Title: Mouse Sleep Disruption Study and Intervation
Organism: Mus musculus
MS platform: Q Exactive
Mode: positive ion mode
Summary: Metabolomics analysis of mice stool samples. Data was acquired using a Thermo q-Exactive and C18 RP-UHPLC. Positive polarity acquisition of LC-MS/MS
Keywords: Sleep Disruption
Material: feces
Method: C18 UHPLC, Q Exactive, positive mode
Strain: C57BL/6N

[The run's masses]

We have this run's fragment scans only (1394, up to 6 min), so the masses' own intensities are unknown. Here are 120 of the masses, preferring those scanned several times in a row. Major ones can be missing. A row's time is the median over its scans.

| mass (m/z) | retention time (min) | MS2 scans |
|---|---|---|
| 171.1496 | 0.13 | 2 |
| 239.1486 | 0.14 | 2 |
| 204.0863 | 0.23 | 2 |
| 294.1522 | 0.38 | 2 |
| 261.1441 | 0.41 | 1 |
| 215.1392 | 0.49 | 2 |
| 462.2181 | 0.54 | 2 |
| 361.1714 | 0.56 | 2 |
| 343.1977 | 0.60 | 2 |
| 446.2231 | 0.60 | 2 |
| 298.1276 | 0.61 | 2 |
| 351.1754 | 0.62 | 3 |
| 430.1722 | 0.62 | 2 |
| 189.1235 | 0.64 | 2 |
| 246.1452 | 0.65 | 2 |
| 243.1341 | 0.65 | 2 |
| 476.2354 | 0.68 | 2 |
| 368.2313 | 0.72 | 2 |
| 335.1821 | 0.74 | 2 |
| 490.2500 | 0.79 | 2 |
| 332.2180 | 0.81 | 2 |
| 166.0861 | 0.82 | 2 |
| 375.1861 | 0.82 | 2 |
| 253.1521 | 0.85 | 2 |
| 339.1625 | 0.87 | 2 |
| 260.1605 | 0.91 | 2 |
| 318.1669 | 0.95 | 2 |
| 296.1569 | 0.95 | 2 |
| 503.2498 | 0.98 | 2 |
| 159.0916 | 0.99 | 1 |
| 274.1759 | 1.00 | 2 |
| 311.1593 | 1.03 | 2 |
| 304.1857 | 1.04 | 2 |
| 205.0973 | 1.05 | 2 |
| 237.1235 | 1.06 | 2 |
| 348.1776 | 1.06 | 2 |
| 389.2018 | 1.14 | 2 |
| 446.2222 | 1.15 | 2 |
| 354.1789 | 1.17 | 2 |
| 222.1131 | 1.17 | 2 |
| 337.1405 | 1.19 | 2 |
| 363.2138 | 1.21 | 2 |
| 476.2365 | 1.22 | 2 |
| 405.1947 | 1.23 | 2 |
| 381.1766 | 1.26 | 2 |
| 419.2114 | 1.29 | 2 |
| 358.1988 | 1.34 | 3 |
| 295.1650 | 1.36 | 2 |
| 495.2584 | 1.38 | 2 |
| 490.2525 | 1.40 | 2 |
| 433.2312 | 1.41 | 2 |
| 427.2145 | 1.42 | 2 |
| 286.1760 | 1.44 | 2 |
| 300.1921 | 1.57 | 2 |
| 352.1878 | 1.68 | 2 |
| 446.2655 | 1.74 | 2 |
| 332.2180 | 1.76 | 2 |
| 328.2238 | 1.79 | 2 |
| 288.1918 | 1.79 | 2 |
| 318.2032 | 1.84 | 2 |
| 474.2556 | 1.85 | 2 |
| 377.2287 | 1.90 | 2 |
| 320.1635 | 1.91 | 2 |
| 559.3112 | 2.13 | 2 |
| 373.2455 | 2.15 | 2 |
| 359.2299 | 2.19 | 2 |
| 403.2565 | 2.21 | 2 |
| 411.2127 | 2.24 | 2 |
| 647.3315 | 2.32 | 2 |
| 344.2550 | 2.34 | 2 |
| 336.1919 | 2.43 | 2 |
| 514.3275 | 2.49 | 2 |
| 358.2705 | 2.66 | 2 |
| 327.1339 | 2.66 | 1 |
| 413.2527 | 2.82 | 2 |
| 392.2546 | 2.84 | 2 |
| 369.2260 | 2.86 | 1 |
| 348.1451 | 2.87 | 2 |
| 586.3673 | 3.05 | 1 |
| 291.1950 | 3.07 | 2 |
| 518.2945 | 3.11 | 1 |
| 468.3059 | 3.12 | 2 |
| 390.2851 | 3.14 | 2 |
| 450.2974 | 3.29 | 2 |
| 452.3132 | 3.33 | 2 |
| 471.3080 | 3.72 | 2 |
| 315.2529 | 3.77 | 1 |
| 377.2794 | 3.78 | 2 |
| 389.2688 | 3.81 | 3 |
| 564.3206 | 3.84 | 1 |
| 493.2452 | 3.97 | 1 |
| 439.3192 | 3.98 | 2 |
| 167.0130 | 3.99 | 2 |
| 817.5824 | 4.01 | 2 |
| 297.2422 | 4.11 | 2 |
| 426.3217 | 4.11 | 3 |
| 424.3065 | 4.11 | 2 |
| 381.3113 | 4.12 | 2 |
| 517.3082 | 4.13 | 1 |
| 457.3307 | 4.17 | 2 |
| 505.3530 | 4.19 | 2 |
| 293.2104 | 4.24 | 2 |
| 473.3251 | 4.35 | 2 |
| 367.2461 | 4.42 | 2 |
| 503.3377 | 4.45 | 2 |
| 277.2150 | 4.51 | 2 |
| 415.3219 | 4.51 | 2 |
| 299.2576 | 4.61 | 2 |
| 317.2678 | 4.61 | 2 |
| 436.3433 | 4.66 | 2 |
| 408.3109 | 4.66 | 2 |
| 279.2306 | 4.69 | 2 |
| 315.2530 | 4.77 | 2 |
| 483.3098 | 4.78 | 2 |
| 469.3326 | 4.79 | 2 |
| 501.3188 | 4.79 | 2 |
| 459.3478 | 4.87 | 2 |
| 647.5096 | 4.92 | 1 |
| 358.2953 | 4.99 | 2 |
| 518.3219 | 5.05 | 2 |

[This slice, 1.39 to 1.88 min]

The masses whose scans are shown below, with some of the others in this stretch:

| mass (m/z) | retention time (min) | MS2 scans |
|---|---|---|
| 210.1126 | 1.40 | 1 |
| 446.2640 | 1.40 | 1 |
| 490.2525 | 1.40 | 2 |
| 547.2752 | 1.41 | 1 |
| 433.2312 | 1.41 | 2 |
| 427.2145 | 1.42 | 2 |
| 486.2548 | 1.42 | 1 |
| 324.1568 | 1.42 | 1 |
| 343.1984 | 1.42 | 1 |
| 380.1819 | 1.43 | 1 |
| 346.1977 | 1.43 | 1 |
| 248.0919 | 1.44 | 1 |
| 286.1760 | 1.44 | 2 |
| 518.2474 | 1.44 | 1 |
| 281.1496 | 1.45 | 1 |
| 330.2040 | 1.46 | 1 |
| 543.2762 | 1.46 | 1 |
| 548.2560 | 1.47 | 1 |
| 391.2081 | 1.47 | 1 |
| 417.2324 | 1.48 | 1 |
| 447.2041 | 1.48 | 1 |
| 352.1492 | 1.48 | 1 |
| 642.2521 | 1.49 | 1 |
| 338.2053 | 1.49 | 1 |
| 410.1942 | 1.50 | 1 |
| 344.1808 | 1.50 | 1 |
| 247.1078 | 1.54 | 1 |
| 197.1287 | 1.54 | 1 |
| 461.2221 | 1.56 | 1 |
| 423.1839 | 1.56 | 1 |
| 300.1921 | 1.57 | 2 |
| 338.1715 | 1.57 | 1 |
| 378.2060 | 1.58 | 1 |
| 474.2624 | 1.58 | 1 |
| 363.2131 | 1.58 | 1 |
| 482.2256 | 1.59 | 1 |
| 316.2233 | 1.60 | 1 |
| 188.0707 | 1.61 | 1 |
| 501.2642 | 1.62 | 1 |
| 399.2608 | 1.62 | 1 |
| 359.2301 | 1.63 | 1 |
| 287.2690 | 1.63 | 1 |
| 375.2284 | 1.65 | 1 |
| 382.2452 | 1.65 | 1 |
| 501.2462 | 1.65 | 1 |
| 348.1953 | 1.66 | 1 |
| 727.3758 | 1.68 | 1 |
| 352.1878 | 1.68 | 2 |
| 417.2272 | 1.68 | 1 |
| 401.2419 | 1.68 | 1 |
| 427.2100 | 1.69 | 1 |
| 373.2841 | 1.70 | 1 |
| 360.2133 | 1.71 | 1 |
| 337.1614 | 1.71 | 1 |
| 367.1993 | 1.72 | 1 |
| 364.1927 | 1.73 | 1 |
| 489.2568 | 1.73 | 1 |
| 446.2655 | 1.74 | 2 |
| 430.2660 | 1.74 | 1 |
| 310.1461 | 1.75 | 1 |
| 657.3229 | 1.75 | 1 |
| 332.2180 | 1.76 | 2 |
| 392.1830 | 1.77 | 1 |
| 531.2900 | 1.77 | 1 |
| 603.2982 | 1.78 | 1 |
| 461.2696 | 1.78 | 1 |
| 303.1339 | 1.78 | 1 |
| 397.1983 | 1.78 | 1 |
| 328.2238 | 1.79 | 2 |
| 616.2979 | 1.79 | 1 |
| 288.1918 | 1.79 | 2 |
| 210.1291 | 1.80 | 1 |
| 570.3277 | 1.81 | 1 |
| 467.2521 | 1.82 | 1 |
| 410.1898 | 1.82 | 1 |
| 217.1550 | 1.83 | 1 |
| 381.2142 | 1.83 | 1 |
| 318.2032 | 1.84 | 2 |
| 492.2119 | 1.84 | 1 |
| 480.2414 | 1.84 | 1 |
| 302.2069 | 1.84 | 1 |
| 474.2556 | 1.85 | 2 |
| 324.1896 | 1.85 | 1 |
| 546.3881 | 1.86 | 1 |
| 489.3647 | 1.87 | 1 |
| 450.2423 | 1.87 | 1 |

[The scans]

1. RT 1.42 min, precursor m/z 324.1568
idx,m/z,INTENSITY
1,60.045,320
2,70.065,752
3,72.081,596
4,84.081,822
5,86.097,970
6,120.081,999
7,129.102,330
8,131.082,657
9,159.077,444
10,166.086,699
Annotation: Ion formula C15H22N3O5+; adduct and structure open. Confidence 1.00. Class: Polypeptides.
Assigned peaks:
  m/z 60.045 C2H6NO+
  m/z 70.065 C4H8N+
  m/z 72.081 C4H10N+
  m/z 84.081 C5H10N+
  m/z 86.097 C5H12N+
  m/z 131.082 C5H11N2O2+
  m/z 159.077 C6H11N2O3+
  m/z 166.086 C9H12NO2+

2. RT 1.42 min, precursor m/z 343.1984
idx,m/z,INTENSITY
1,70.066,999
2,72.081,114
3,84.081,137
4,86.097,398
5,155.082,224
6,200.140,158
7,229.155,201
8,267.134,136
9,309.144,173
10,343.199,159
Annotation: C15H27N4O5+; most likely C15H26N4O5 as [M+H]+. No structure assigned. Confidence 0.98.
Assigned peaks:
  m/z 70.066 C4H8N+
  m/z 72.081 C4H10N+
  m/z 84.081 C5H10N+
  m/z 86.097 C5H12N+
  m/z 155.082 C7H11N2O2+
  m/z 200.140 C9H18N3O2+
  m/z 229.155 C11H21N2O3+
  m/z 267.134 C13H19N2O4+
  m/z 343.199 C15H27N4O5+ (precursor)
Possible structures for C15H26N4O5 [M+H]+ (probability):
  Asn-Ile-Pro, CCC(C)C(NC(=O)C(N)CC(N)=O)C(=O)N1CCCC1C(=O)O, p=12%
  Asn-Leu-Pro, CC(C)CC(NC(=O)C(N)CC(N)=O)C(=O)N1CCCC1C(=O)O, p=5%
  none of these, p=83%

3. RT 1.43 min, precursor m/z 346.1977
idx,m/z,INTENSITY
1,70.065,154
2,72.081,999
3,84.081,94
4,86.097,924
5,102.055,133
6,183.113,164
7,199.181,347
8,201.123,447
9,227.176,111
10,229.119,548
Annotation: C15H28N3O6+; most likely C15H27N3O6 as [M+H]+. No structure assigned. Confidence 0.99.
Assigned peaks:
  m/z 70.065 C4H8N+
  m/z 72.081 C4H10N+
  m/z 84.081 C5H10N+
  m/z 86.097 C5H12N+
  m/z 102.055 C4H8NO2+
  m/z 183.113 C9H15N2O2+
  m/z 199.181 C11H23N2O+
  m/z 201.123 C9H17N2O3+
  m/z 227.176 C12H23N2O2+
  m/z 229.119 C10H17N2O4+

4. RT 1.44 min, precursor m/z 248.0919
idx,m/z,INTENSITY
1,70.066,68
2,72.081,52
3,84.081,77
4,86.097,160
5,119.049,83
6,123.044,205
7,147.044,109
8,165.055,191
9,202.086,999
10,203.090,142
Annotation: C13H14NO4+; most likely C13H13NO4 as [M+H]+. No structure assigned. Confidence 0.85.
Assigned peaks:
  m/z 70.066 C4H8N+
  m/z 84.081 C5H10N+
  m/z 119.049 C8H7O+
  m/z 123.044 C7H7O2+
  m/z 147.044 C9H7O2+
  m/z 165.055 C9H9O3+
  m/z 202.086 C12H12NO2+
Possible structures for C13H13NO4 [M+H]+ (probability):
  2-(but-2-ynoylamino)-3-(4-hydroxyphenyl)propanoic acid, CC#CC(=O)NC(Cc1ccc(O)cc1)C(=O)O, p=40%
  none of these, p=60%

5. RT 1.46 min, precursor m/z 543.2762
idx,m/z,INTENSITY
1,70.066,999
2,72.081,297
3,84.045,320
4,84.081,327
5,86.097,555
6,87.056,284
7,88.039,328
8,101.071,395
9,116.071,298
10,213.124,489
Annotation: Small ions: 116.071 C5H10NO2+, 101.071 C4H9N2O+, 88.039 C3H6NO2+, 87.056 C3H7N2O+, 86.097 C5H12N+, 84.081 C5H10N+, 84.045 C4H6NO+, 72.081 C4H10N+, 70.066 C4H8N+.

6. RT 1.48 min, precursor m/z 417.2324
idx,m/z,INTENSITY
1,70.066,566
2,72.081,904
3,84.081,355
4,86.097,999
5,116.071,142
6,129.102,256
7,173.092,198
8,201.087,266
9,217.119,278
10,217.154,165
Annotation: C18H33N4O7+; most likely C18H32N4O7 as [M+H]+. No structure assigned. Confidence 0.94. Class: Polypeptides.
Assigned peaks:
  m/z 70.066 C4H8N+
  m/z 72.081 C4H10N+
  m/z 84.081 C5H10N+
  m/z 86.097 C5H12N+
  m/z 116.071 C5H10NO2+
  m/z 173.092 C7H13N2O3+
  m/z 201.087 C8H13N2O4+
  m/z 217.119 C9H17N2O4+
  m/z 217.154 C10H21N2O3+

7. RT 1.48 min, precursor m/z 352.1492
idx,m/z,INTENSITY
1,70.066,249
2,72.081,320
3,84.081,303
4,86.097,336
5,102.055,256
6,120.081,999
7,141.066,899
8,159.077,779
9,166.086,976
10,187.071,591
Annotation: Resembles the [M+H]+ spectrum of Glu-Val-Phe (CC(C)C(NC(=O)C(N)CCC(=O)O)C(=O)NC(Cc1ccccc1)C(=O)O, m/z 394.1973); the precursor differs by -C3H6. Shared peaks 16, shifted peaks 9. Likely C16H21N3O6, observed as [M+H]+. The formula is firmer than the structure.
Assigned peaks:
  m/z 70.066 C4H8N+
  m/z 72.081 C4H10N+
  m/z 84.081 C5H10N+
  m/z 86.097 C5H12N+
  m/z 102.055 C4H8NO2+
  m/z 141.066 C6H9N2O2+
  m/z 159.077 C6H11N2O3+
  m/z 166.086 C9H12NO2+
  m/z 187.071 C7H11N2O4+

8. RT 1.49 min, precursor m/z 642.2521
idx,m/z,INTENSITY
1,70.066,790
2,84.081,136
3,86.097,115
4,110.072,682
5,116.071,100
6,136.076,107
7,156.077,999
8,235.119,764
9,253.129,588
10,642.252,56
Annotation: Ion formula C29H36N7O10+; adduct and structure open. Confidence 0.98. Class: Polypeptides.
Assigned peaks:
  m/z 70.066 C4H8N+
  m/z 84.081 C5H10N+
  m/z 86.097 C5H12N+
  m/z 110.072 C5H8N3+
  m/z 116.071 C5H10NO2+
  m/z 136.076 C8H10NO+
  m/z 156.077 C6H10N3O2+
  m/z 642.252 C29H36N7O10+ (precursor)

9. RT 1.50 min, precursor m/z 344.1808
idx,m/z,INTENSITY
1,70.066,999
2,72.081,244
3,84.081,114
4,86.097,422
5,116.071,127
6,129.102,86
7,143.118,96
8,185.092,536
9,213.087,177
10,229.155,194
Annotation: C15H26N3O6+; most likely C15H25N3O6 as [M+H]+. No structure assigned. Confidence 0.96.
Assigned peaks:
  m/z 70.066 C4H8N+
  m/z 72.081 C4H10N+
  m/z 84.081 C5H10N+
  m/z 86.097 C5H12N+
  m/z 116.071 C5H10NO2+
  m/z 143.118 C7H15N2O+
  m/z 185.092 C8H13N2O3+
  m/z 213.087 C9H13N2O4+
  m/z 229.155 C11H21N2O3+

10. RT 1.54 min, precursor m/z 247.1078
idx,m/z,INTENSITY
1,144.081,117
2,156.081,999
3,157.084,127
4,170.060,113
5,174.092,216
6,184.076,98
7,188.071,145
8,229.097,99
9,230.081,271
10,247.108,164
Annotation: C13H15N2O3+; most likely C13H14N2O3 as [M+H]+. No structure assigned. Confidence 0.95.
Assigned peaks:
  m/z 144.081 C10H10N+
  m/z 156.081 C11H10N+
  m/z 170.060 C11H8NO+
  m/z 174.092 C11H12NO+
  m/z 184.076 C12H10NO+
  m/z 188.071 C11H10NO2+
  m/z 229.097 C13H13N2O2+
  m/z 230.081 C13H12NO3+
  m/z 247.108 C13H15N2O3+ (precursor)
Possible structures for C13H14N2O3 [M+H]+ (probability):
  O=C(O)C1Cc2c([nH]c3ccccc23)C(CO)N1, p=43%
  2-amino-5-(1H-indol-3-yl)-4-oxopentanoic acid, NC(CC(=O)Cc1c[nH]c2ccccc12)C(=O)O, p=4%
  none of these, p=53%

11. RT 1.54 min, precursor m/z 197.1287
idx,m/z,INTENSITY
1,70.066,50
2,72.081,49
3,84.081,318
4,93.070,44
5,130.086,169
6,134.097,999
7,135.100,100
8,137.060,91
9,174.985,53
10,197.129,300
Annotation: Ion formula C10H17N2O2+; adduct and structure open. Confidence 0.99. Class: Carboxylic acids and derivatives.
Assigned peaks:
  m/z 70.066 C4H8N+
  m/z 72.081 C4H10N+
  m/z 84.081 C5H10N+
  m/z 93.070 C7H9+
  m/z 130.086 C6H12NO2+
  m/z 134.097 C9H12N+
  m/z 137.060 C8H9O2+
  m/z 197.129 C10H17N2O2+ (precursor)

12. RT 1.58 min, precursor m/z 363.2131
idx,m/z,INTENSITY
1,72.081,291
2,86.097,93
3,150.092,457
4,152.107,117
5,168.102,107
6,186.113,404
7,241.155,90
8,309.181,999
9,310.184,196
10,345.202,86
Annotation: C16H31N2O7+; most likely C16H30N2O7 as [M+H]+. No structure assigned. Confidence 0.92. Class: Carboxylic acids and derivatives.
Assigned peaks:
  m/z 72.081 C4H10N+
  m/z 86.097 C5H12N+
  m/z 150.092 C9H12NO+
  m/z 152.107 C9H14NO+
  m/z 168.102 C9H14NO2+
  m/z 186.113 C9H16NO3+
  m/z 241.155 C12H21N2O3+
  m/z 309.181 C16H25N2O4+
  m/z 345.202 C16H29N2O6+

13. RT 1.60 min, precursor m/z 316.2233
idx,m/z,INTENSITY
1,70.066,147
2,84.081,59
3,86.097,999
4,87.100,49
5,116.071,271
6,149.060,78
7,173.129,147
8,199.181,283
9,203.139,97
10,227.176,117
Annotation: C15H30N3O4+; most likely C15H29N3O4 as [M+H]+. No structure assigned. Confidence 0.97.
Assigned peaks:
  m/z 70.066 C4H8N+
  m/z 84.081 C5H10N+
  m/z 86.097 C5H12N+
  m/z 116.071 C5H10NO2+
  m/z 149.060 C9H9O2+
  m/z 173.129 C8H17N2O2+
  m/z 199.181 C11H23N2O+
  m/z 203.139 C9H19N2O3+
  m/z 227.176 C12H23N2O2+

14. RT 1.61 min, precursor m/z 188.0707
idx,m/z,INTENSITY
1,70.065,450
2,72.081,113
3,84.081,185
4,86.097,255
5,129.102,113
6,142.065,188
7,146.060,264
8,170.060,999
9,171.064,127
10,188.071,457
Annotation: Ion formula C11H10NO2+; adduct and structure open. Confidence 1.00.
Assigned peaks:
  m/z 142.065 C10H8N+
  m/z 146.060 C9H8NO+
  m/z 170.060 C11H8NO+
  m/z 188.071 C11H10NO2+ (precursor)

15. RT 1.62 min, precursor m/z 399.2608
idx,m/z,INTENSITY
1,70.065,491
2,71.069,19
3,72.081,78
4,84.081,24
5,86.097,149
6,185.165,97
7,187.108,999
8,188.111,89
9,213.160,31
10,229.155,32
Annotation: C19H35N4O5+; most likely C19H34N4O5 as [M+H]+. No structure assigned. Confidence 0.99. Class: Polypeptides.
Assigned peaks:
  m/z 70.065 C4H8N+
  m/z 72.081 C4H10N+
  m/z 86.097 C5H12N+
  m/z 185.165 C10H21N2O+
  m/z 187.108 C8H15N2O3+
Possible structures for C19H34N4O5 [M+H]+ (probability):
  CC(C)CC(N)C(=O)NC(C(=O)N1CCCC1C(=O)NC(C)C(=O)O)C(C)C (in silico), p=6%
  CCC(C)C(N)C(=O)NC(C(=O)N1CCCC1C(=O)NC(C)C(=O)O)C(C)C (in silico), p=4%
  CCC(C)C(NC(=O)C(N)C(C)C)C(=O)N1CCCC1C(=O)NC(C)C(=O)O (in silico), p=4%
  none of these, p=86%

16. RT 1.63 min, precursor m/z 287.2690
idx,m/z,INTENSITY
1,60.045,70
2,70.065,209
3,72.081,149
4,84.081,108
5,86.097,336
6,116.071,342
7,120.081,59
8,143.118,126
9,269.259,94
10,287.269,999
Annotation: Best ion formula, uncertain: C16H35N2O2+. Confidence 0.69.
Assigned peaks:
  m/z 60.045 C2H6NO+
  m/z 70.065 C4H8N+
  m/z 72.081 C4H10N+
  m/z 84.081 C5H10N+
  m/z 86.097 C5H12N+
  m/z 116.071 C5H10NO2+
  m/z 143.118 C7H15N2O+
  m/z 269.259 C16H33N2O+
  m/z 287.269 C16H35N2O2+ (precursor)

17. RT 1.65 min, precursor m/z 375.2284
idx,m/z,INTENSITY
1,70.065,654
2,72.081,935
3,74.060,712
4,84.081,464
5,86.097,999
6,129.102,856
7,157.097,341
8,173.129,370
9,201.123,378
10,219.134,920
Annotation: Small ions: 157.097 C7H13N2O2+, 86.097 C5H12N+, 84.081 C5H10N+, 74.060 C3H8NO+, 72.081 C4H10N+, 70.065 C4H8N+. Candidate ion formulas, none certain: C21H31N2O4+, score 0.38.

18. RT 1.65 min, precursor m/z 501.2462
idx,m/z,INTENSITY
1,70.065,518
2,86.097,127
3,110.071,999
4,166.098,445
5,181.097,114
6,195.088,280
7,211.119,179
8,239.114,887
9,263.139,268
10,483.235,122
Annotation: C24H33N6O6+; most likely C24H32N6O6 as [M+H]+. No structure assigned. Confidence 1.00. Class: Polypeptides.
Assigned peaks:
  m/z 70.065 C4H8N+
  m/z 86.097 C5H12N+
  m/z 110.071 C5H8N3+
  m/z 166.098 C8H12N3O+
  m/z 181.097 C9H13N2O2+
  m/z 195.088 C8H11N4O2+
  m/z 211.119 C9H15N4O2+
  m/z 239.114 C10H15N4O3+
  m/z 263.139 C14H19N2O3+
  m/z 483.235 C24H31N6O5+
Possible structures for C24H32N6O6 [M+H]+ (probability):
  CC(O)C(NC(=O)C(N)Cc1cnc[nH]1)C(=O)N1CCCC1C(=O)NC(Cc1ccccc1)C(=O)O (in silico), p=21%
  none of these, p=79%

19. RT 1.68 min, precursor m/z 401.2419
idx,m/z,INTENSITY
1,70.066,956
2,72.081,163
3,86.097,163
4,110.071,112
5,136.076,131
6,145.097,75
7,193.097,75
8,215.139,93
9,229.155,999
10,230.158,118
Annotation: C18H33N4O6+; most likely C18H32N4O6 as [M+H]+. No structure assigned. Confidence 0.96.
Assigned peaks:
  m/z 70.066 C4H8N+
  m/z 72.081 C4H10N+
  m/z 86.097 C5H12N+
  m/z 110.071 C5H8N3+
  m/z 136.076 C8H10NO+
  m/z 145.097 C6H13N2O2+
  m/z 193.097 C10H13N2O2+
  m/z 215.139 C10H19N2O3+
  m/z 229.155 C11H21N2O3+

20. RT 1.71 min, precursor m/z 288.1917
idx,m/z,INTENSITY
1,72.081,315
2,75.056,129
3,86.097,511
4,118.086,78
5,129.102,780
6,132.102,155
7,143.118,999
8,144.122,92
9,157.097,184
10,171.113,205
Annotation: C13H26N3O4+; most likely C13H25N3O4 as [M+H]+. No structure assigned. Confidence 0.98.
Assigned peaks:
  m/z 72.081 C4H10N+
  m/z 75.056 C2H7N2O+
  m/z 86.097 C5H12N+
  m/z 118.086 C5H12NO2+
  m/z 132.102 C6H14NO2+
  m/z 143.118 C7H15N2O+
  m/z 157.097 C7H13N2O2+
  m/z 171.113 C8H15N2O2+
Possible structures for C13H25N3O4 [M+H]+ (probability):
  Gly-Ile-Val, CCC(C)C(NC(=O)CN)C(=O)NC(C(=O)O)C(C)C, p=23%
  Gly-Leu-Val, CC(C)CC(NC(=O)CN)C(=O)NC(C(=O)O)C(C)C, p=7%
  none of these, p=70%

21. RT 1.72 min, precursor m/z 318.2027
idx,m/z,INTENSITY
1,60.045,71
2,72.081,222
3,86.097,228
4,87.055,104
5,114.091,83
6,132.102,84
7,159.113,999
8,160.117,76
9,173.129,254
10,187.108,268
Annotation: C14H28N3O5+; most likely C14H27N3O5 as [M+H]+. No structure assigned. Confidence 0.99.
Assigned peaks:
  m/z 60.045 C2H6NO+
  m/z 72.081 C4H10N+
  m/z 86.097 C5H12N+
  m/z 87.055 C3H7N2O+
  m/z 114.091 C6H12NO+
  m/z 132.102 C6H14NO2+
  m/z 159.113 C7H15N2O2+
  m/z 173.129 C8H17N2O2+
  m/z 187.108 C8H15N2O3+
Possible structures for C14H27N3O5 [M+H]+ (probability):
  Ser-Val-Ile, CCC(C)C(NC(=O)C(NC(=O)C(N)CO)C(C)C)C(=O)O, p=20%
  Ser-Val-Leu, CC(C)CC(NC(=O)C(NC(=O)C(N)CO)C(C)C)C(=O)O, p=15%
  Ser-Leu-Val, CC(C)CC(NC(=O)C(N)CO)C(=O)NC(C(=O)O)C(C)C, p=7%
  none of these, p=58%

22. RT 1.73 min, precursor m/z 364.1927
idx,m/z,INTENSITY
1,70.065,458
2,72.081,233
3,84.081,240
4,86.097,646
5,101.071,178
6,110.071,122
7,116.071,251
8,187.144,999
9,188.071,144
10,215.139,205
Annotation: Tentatively Ile-Met-Thr, CCC(C)C(N)C(=O)NC(CCSC)C(=O)NC(C(=O)O)C(C)O or a related isomer (C15H29N3O5S, [M+H]+). Confidence 0.52.
Assigned peaks:
  m/z 70.065 C4H8N+
  m/z 72.081 C4H10N+
  m/z 84.081 C5H10N+
  m/z 86.097 C5H12N+
  m/z 101.071 C4H9N2O+
  m/z 110.071 C5H8N3+
  m/z 116.071 C5H10NO2+
  m/z 187.144 C9H19N2O2+
  m/z 188.071 C11H10NO2+
  m/z 215.139 C10H19N2O3+

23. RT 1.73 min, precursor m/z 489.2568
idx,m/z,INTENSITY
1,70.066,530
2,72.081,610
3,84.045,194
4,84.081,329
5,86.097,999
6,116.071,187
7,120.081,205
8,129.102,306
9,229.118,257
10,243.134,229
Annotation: Ion formula C21H37N4O9+; adduct and structure open. Confidence 0.91. Class: Polypeptides.
Assigned peaks:
  m/z 70.066 C4H8N+
  m/z 72.081 C4H10N+
  m/z 84.045 C4H6NO+
  m/z 84.081 C5H10N+
  m/z 86.097 C5H12N+
  m/z 116.071 C5H10NO2+
  m/z 229.118 C10H17N2O4+
  m/z 243.134 C11H19N2O4+

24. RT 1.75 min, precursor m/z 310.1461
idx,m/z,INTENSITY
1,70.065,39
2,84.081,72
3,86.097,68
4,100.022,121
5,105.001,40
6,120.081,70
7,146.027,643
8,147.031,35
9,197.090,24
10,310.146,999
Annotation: Small ions: 86.097 C5H12N+, 84.081 C5H10N+, 70.065 C4H8N+. Candidate ion formulas, none certain: C16H24NO3S+, score 0.22.

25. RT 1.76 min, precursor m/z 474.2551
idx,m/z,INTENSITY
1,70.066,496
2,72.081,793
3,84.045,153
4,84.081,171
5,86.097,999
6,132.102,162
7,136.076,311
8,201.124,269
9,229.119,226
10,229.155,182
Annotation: C20H36N5O8+; most likely C20H35N5O8 as [M+H]+. No structure assigned. A better scan would help confirm this. Confidence 0.88.
Assigned peaks:
  m/z 70.066 C4H8N+
  m/z 72.081 C4H10N+
  m/z 84.045 C4H6NO+
  m/z 84.081 C5H10N+
  m/z 86.097 C5H12N+
  m/z 132.102 C6H14NO2+
  m/z 136.076 C8H10NO+
  m/z 201.124 C9H17N2O3+
  m/z 229.119 C10H17N2O4+
  m/z 229.155 C11H21N2O3+

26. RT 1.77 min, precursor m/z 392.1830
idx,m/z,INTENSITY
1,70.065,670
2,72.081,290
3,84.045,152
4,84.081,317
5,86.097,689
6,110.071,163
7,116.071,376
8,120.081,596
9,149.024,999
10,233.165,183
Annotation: Tentatively Phe-Glu-Pro, NC(Cc1ccccc1)C(=O)NC(CCC(=O)O)C(=O)N1CCCC1C(=O)O or a related isomer (C19H25N3O6, [M+H]+). Confidence 0.51.
Assigned peaks:
  m/z 70.065 C4H8N+
  m/z 72.081 C4H10N+
  m/z 84.045 C4H6NO+
  m/z 84.081 C5H10N+
  m/z 86.097 C5H12N+
  m/z 110.071 C5H8N3+
  m/z 116.071 C5H10NO2+
  m/z 149.024 C8H5O3+
  m/z 233.165 C14H21N2O+
Possible structures for C19H25N3O6 [M+H]+ (probability):
  Phe-Glu-Pro, NC(Cc1ccccc1)C(=O)NC(CCC(=O)O)C(=O)N1CCCC1C(=O)O, p=18%
  Glu-Phe-Pro, NC(CCC(=O)O)C(=O)NC(Cc1ccccc1)C(=O)N1CCCC1C(=O)O, p=3%
  none of these, p=79%

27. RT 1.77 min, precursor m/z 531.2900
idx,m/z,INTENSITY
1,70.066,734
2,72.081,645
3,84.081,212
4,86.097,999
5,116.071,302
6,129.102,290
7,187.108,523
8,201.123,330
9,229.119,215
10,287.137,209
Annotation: Small ions: 116.071 C5H10NO2+, 86.097 C5H12N+, 84.081 C5H10N+, 72.081 C4H10N+, 70.066 C4H8N+.

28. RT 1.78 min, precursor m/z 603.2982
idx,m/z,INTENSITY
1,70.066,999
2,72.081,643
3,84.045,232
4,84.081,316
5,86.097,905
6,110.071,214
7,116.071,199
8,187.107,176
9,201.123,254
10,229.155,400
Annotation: Small ions: 116.071 C5H10NO2+, 110.071 C5H8N3+, 86.097 C5H12N+, 84.081 C5H10N+, 84.045 C4H6NO+, 72.081 C4H10N+, 70.066 C4H8N+. Candidate ion formulas, none certain: C25H43N6O11+, score 0.14.

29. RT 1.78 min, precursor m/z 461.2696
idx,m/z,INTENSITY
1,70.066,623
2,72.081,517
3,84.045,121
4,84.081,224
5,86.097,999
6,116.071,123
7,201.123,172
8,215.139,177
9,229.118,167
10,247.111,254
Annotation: Small ions: 116.071 C5H10NO2+, 86.097 C5H12N+, 84.081 C5H10N+, 84.045 C4H6NO+, 72.081 C4H10N+, 70.066 C4H8N+.

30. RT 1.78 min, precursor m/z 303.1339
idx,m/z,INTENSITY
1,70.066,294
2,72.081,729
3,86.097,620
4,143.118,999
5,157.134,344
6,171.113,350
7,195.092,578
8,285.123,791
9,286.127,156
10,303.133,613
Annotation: Ion formula C16H19N2O4+; adduct and structure open. Confidence 0.96.
Assigned peaks:
  m/z 70.066 C4H8N+
  m/z 72.081 C4H10N+
  m/z 86.097 C5H12N+
  m/z 171.113 C8H15N2O2+
  m/z 195.092 C13H11N2+
  m/z 285.123 C16H17N2O3+
  m/z 303.133 C16H19N2O4+ (precursor)

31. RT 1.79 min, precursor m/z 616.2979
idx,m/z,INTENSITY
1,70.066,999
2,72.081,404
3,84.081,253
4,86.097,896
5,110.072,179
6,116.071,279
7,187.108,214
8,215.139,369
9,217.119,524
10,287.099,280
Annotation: Small ions: 116.071 C5H10NO2+, 86.097 C5H12N+, 84.081 C5H10N+, 72.081 C4H10N+, 70.066 C4H8N+.

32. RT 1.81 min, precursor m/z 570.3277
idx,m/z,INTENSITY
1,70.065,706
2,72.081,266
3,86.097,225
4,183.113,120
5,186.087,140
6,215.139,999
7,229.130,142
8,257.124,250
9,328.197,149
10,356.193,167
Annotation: C25H44N7O8+; most likely C25H43N7O8 as [M+H]+. No structure assigned. Confidence 0.92. Class: Polypeptides.
Assigned peaks:
  m/z 70.065 C4H8N+
  m/z 72.081 C4H10N+
  m/z 86.097 C5H12N+
  m/z 183.113 C9H15N2O2+
  m/z 186.087 C7H12N3O3+
  m/z 215.139 C10H19N2O3+
  m/z 229.130 C9H17N4O3+
  m/z 356.193 C15H26N5O5+
Possible structures for C25H43N7O8 [M+H]+ (probability):
  CC(N)C(=O)NCC(=O)NCC(=O)NC(C)C(=O)NC(C(=O)N1CCCC1C(=O)NC(C(=O)O)C(C)C)C(C)C (in silico), p=7%
  CC(NC(=O)CN)C(=O)NCC(=O)NC(C)C(=O)NC(C(=O)N1CCCC1C(=O)NC(C(=O)O)C(C)C)C(C)C (in silico), p=3%
  none of these, p=90%

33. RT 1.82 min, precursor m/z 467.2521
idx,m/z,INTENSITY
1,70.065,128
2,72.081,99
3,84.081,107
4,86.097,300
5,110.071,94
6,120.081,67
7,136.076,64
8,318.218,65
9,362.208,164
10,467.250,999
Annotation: Best ion formula, uncertain: C22H35N4O7+. Confidence 0.72.
Assigned peaks:
  m/z 70.065 C4H8N+
  m/z 72.081 C4H10N+
  m/z 84.081 C5H10N+
  m/z 86.097 C5H12N+
  m/z 110.071 C5H8N3+
  m/z 136.076 C8H10NO+
  m/z 318.218 C18H28N3O2+
  m/z 362.208 C19H28N3O4+
  m/z 467.250 C22H35N4O7+ (precursor)

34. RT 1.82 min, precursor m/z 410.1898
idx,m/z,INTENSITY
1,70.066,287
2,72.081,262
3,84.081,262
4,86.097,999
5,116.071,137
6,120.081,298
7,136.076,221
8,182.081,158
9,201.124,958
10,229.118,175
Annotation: Tentatively Ile-Asp-Tyr, CCC(C)C(N)C(=O)NC(CC(=O)O)C(=O)NC(Cc1ccc(O)cc1)C(=O)O or a related isomer (C19H27N3O7, [M+H]+). Confidence 0.52. Class: Polypeptides.
Assigned peaks:
  m/z 70.066 C4H8N+
  m/z 72.081 C4H10N+
  m/z 84.081 C5H10N+
  m/z 86.097 C5H12N+
  m/z 116.071 C5H10NO2+
  m/z 136.076 C8H10NO+
  m/z 182.081 C9H12NO3+
  m/z 201.124 C9H17N2O3+
  m/z 229.118 C10H17N2O4+
Possible structures for C19H27N3O7 [M+H]+ (probability):
  Ile-Asp-Tyr, CCC(C)C(N)C(=O)NC(CC(=O)O)C(=O)NC(Cc1ccc(O)cc1)C(=O)O, p=37%
  Leu-Asp-Tyr, CC(C)CC(N)C(=O)NC(CC(=O)O)C(=O)NC(Cc1ccc(O)cc1)C(=O)O, p=8%
  none of these, p=55%

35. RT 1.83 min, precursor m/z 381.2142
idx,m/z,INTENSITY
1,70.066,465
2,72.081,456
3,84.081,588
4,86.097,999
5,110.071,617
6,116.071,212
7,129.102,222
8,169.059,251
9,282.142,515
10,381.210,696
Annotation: Small ions: 116.071 C5H10NO2+, 110.071 C5H8N3+, 86.097 C5H12N+, 84.081 C5H10N+, 72.081 C4H10N+, 70.066 C4H8N+.

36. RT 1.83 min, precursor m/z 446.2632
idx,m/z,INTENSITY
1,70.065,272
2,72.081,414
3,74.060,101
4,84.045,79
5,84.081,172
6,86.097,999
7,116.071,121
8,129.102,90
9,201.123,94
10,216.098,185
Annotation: Best ion formula, uncertain: C19H36N5O7+. A better scan would help confirm this. Confidence 0.77.
Assigned peaks:
  m/z 70.065 C4H8N+
  m/z 72.081 C4H10N+
  m/z 74.060 C3H8NO+
  m/z 84.045 C4H6NO+
  m/z 84.081 C5H10N+
  m/z 86.097 C5H12N+
  m/z 116.071 C5H10NO2+
  m/z 201.123 C9H17N2O3+
  m/z 216.098 C8H14N3O4+

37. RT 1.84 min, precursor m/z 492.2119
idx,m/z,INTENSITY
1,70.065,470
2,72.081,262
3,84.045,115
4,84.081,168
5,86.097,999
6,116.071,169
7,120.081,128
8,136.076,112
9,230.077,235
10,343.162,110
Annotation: C19H34N5O8S+; most likely C19H33N5O8S as [M+H]+. No structure assigned. Confidence 0.96. Class: Polypeptides.
Assigned peaks:
  m/z 70.065 C4H8N+
  m/z 72.081 C4H10N+
  m/z 84.045 C4H6NO+
  m/z 84.081 C5H10N+
  m/z 86.097 C5H12N+
  m/z 116.071 C5H10NO2+
  m/z 136.076 C8H10NO+
  m/z 230.077 C8H12N3O5+
  m/z 343.162 C14H23N4O6+
Possible structures for C19H33N5O8S [M+H]+ (probability):
  CCC(C)C(NC(=O)C(CC(=O)O)NC(=O)C(N)CC(N)=O)C(=O)NC(CCSC)C(=O)O (in silico), p=8%
  CCC(C)C(NC(=O)C(CC(N)=O)NC(=O)C(N)CC(=O)O)C(=O)NC(CCSC)C(=O)O (in silico), p=3%
  none of these, p=89%

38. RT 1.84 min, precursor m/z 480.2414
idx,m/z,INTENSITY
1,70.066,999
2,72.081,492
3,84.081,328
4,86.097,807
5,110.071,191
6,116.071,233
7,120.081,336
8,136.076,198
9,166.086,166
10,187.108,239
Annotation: Small ions: 136.076 C8H10NO+, 116.071 C5H10NO2+, 86.097 C5H12N+, 84.081 C5H10N+, 72.081 C4H10N+, 70.066 C4H8N+.

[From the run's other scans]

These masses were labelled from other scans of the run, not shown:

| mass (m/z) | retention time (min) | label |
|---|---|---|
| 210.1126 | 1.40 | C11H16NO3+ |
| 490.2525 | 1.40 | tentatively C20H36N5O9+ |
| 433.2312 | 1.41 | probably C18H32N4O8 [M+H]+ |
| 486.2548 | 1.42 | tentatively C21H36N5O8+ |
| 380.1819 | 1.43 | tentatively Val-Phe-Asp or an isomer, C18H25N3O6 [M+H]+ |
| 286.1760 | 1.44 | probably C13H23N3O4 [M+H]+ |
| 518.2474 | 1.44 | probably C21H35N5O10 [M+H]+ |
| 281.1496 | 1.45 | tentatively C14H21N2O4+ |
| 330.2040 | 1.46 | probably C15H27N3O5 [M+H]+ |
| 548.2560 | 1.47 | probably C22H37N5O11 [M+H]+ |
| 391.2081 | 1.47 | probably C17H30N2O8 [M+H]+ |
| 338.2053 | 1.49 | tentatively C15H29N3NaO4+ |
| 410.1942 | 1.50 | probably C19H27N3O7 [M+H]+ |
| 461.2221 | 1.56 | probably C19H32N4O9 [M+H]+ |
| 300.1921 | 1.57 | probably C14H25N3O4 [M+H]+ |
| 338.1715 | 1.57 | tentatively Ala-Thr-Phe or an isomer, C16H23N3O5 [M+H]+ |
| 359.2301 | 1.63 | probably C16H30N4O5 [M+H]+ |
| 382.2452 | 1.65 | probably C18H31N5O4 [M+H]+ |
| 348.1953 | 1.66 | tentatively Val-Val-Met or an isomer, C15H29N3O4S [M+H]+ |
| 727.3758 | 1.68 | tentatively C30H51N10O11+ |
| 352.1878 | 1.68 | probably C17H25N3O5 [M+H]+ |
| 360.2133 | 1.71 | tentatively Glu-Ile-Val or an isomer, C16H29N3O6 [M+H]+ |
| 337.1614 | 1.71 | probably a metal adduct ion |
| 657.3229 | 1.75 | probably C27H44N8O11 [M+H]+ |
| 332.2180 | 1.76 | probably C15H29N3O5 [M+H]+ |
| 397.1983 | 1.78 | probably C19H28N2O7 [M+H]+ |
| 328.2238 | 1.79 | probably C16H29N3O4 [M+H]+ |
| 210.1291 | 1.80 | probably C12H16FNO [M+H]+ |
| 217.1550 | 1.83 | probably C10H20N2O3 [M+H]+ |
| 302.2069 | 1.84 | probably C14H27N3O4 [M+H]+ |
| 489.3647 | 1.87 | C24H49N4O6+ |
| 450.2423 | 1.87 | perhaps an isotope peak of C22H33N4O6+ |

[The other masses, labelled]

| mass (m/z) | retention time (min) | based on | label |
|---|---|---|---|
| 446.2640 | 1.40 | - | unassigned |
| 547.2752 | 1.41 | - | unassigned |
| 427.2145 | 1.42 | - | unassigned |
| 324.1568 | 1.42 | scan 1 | C15H22N3O5+ |
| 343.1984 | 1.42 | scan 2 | probably C15H26N4O5 [M+H]+ |
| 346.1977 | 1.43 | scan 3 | probably C15H27N3O6 [M+H]+ |
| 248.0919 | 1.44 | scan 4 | probably C13H13NO4 [M+H]+ |
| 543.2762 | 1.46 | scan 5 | unassigned |
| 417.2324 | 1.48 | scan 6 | probably C18H32N4O7 [M+H]+ |
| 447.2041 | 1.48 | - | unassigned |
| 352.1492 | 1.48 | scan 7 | probably C16H21N3O6 [M+H]+ |
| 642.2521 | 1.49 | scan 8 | C29H36N7O10+ |
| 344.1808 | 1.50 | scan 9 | probably C15H25N3O6 [M+H]+ |
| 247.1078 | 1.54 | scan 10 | probably C13H14N2O3 [M+H]+ |
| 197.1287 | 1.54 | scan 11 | C10H17N2O2+ |
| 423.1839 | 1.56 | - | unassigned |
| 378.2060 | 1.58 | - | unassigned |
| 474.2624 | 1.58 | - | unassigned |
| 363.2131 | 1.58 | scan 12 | probably C16H30N2O7 [M+H]+ |
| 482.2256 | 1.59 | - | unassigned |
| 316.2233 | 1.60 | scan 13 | probably C15H29N3O4 [M+H]+ |
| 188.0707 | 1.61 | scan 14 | C11H10NO2+ |
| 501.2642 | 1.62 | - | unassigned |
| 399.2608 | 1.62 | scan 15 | probably C19H34N4O5 [M+H]+ |
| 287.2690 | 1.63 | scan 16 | tentatively C16H35N2O2+ |
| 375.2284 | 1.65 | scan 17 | unassigned |
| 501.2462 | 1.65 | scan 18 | probably C24H32N6O6 [M+H]+ |
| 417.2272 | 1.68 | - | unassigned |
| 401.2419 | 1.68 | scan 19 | probably C18H32N4O6 [M+H]+ |
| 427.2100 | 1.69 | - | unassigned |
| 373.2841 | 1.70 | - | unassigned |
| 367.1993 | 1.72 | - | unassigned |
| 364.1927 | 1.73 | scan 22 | tentatively Ile-Met-Thr or an isomer, C15H29N3O5S [M+H]+ |
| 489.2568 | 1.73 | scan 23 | C21H37N4O9+ |
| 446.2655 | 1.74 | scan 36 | tentatively C19H36N5O7+ |
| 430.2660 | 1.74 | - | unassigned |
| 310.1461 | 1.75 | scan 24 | unassigned |
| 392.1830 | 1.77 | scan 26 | tentatively Phe-Glu-Pro or an isomer, C19H25N3O6 [M+H]+ |
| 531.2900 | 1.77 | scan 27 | unassigned |
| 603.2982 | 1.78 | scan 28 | unassigned |
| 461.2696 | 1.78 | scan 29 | unassigned |
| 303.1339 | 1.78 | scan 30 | C16H19N2O4+ |
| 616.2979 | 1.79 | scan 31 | unassigned |
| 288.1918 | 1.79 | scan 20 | probably C13H25N3O4 [M+H]+ |
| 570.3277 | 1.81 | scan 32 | probably C25H43N7O8 [M+H]+ |
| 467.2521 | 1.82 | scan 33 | tentatively C22H35N4O7+ |
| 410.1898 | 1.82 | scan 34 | tentatively Ile-Asp-Tyr or an isomer, C19H27N3O7 [M+H]+ |
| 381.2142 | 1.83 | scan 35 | unassigned |
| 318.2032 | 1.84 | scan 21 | probably C14H27N3O5 [M+H]+ |
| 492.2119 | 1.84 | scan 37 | probably C19H33N5O8S [M+H]+ |
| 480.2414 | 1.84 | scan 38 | unassigned |
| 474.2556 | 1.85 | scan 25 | probably C20H35N5O8 [M+H]+ |
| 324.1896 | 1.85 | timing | probably [M+Na]+ of the molecule that gives 302.2069 (C14H27N3O4) |
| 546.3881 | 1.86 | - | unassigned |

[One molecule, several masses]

- At 1.84 min, 2 masses probably come from one molecule, C14H27N3O4: 302.2069 [M+H]+ and 324.1896 [M+Na]+.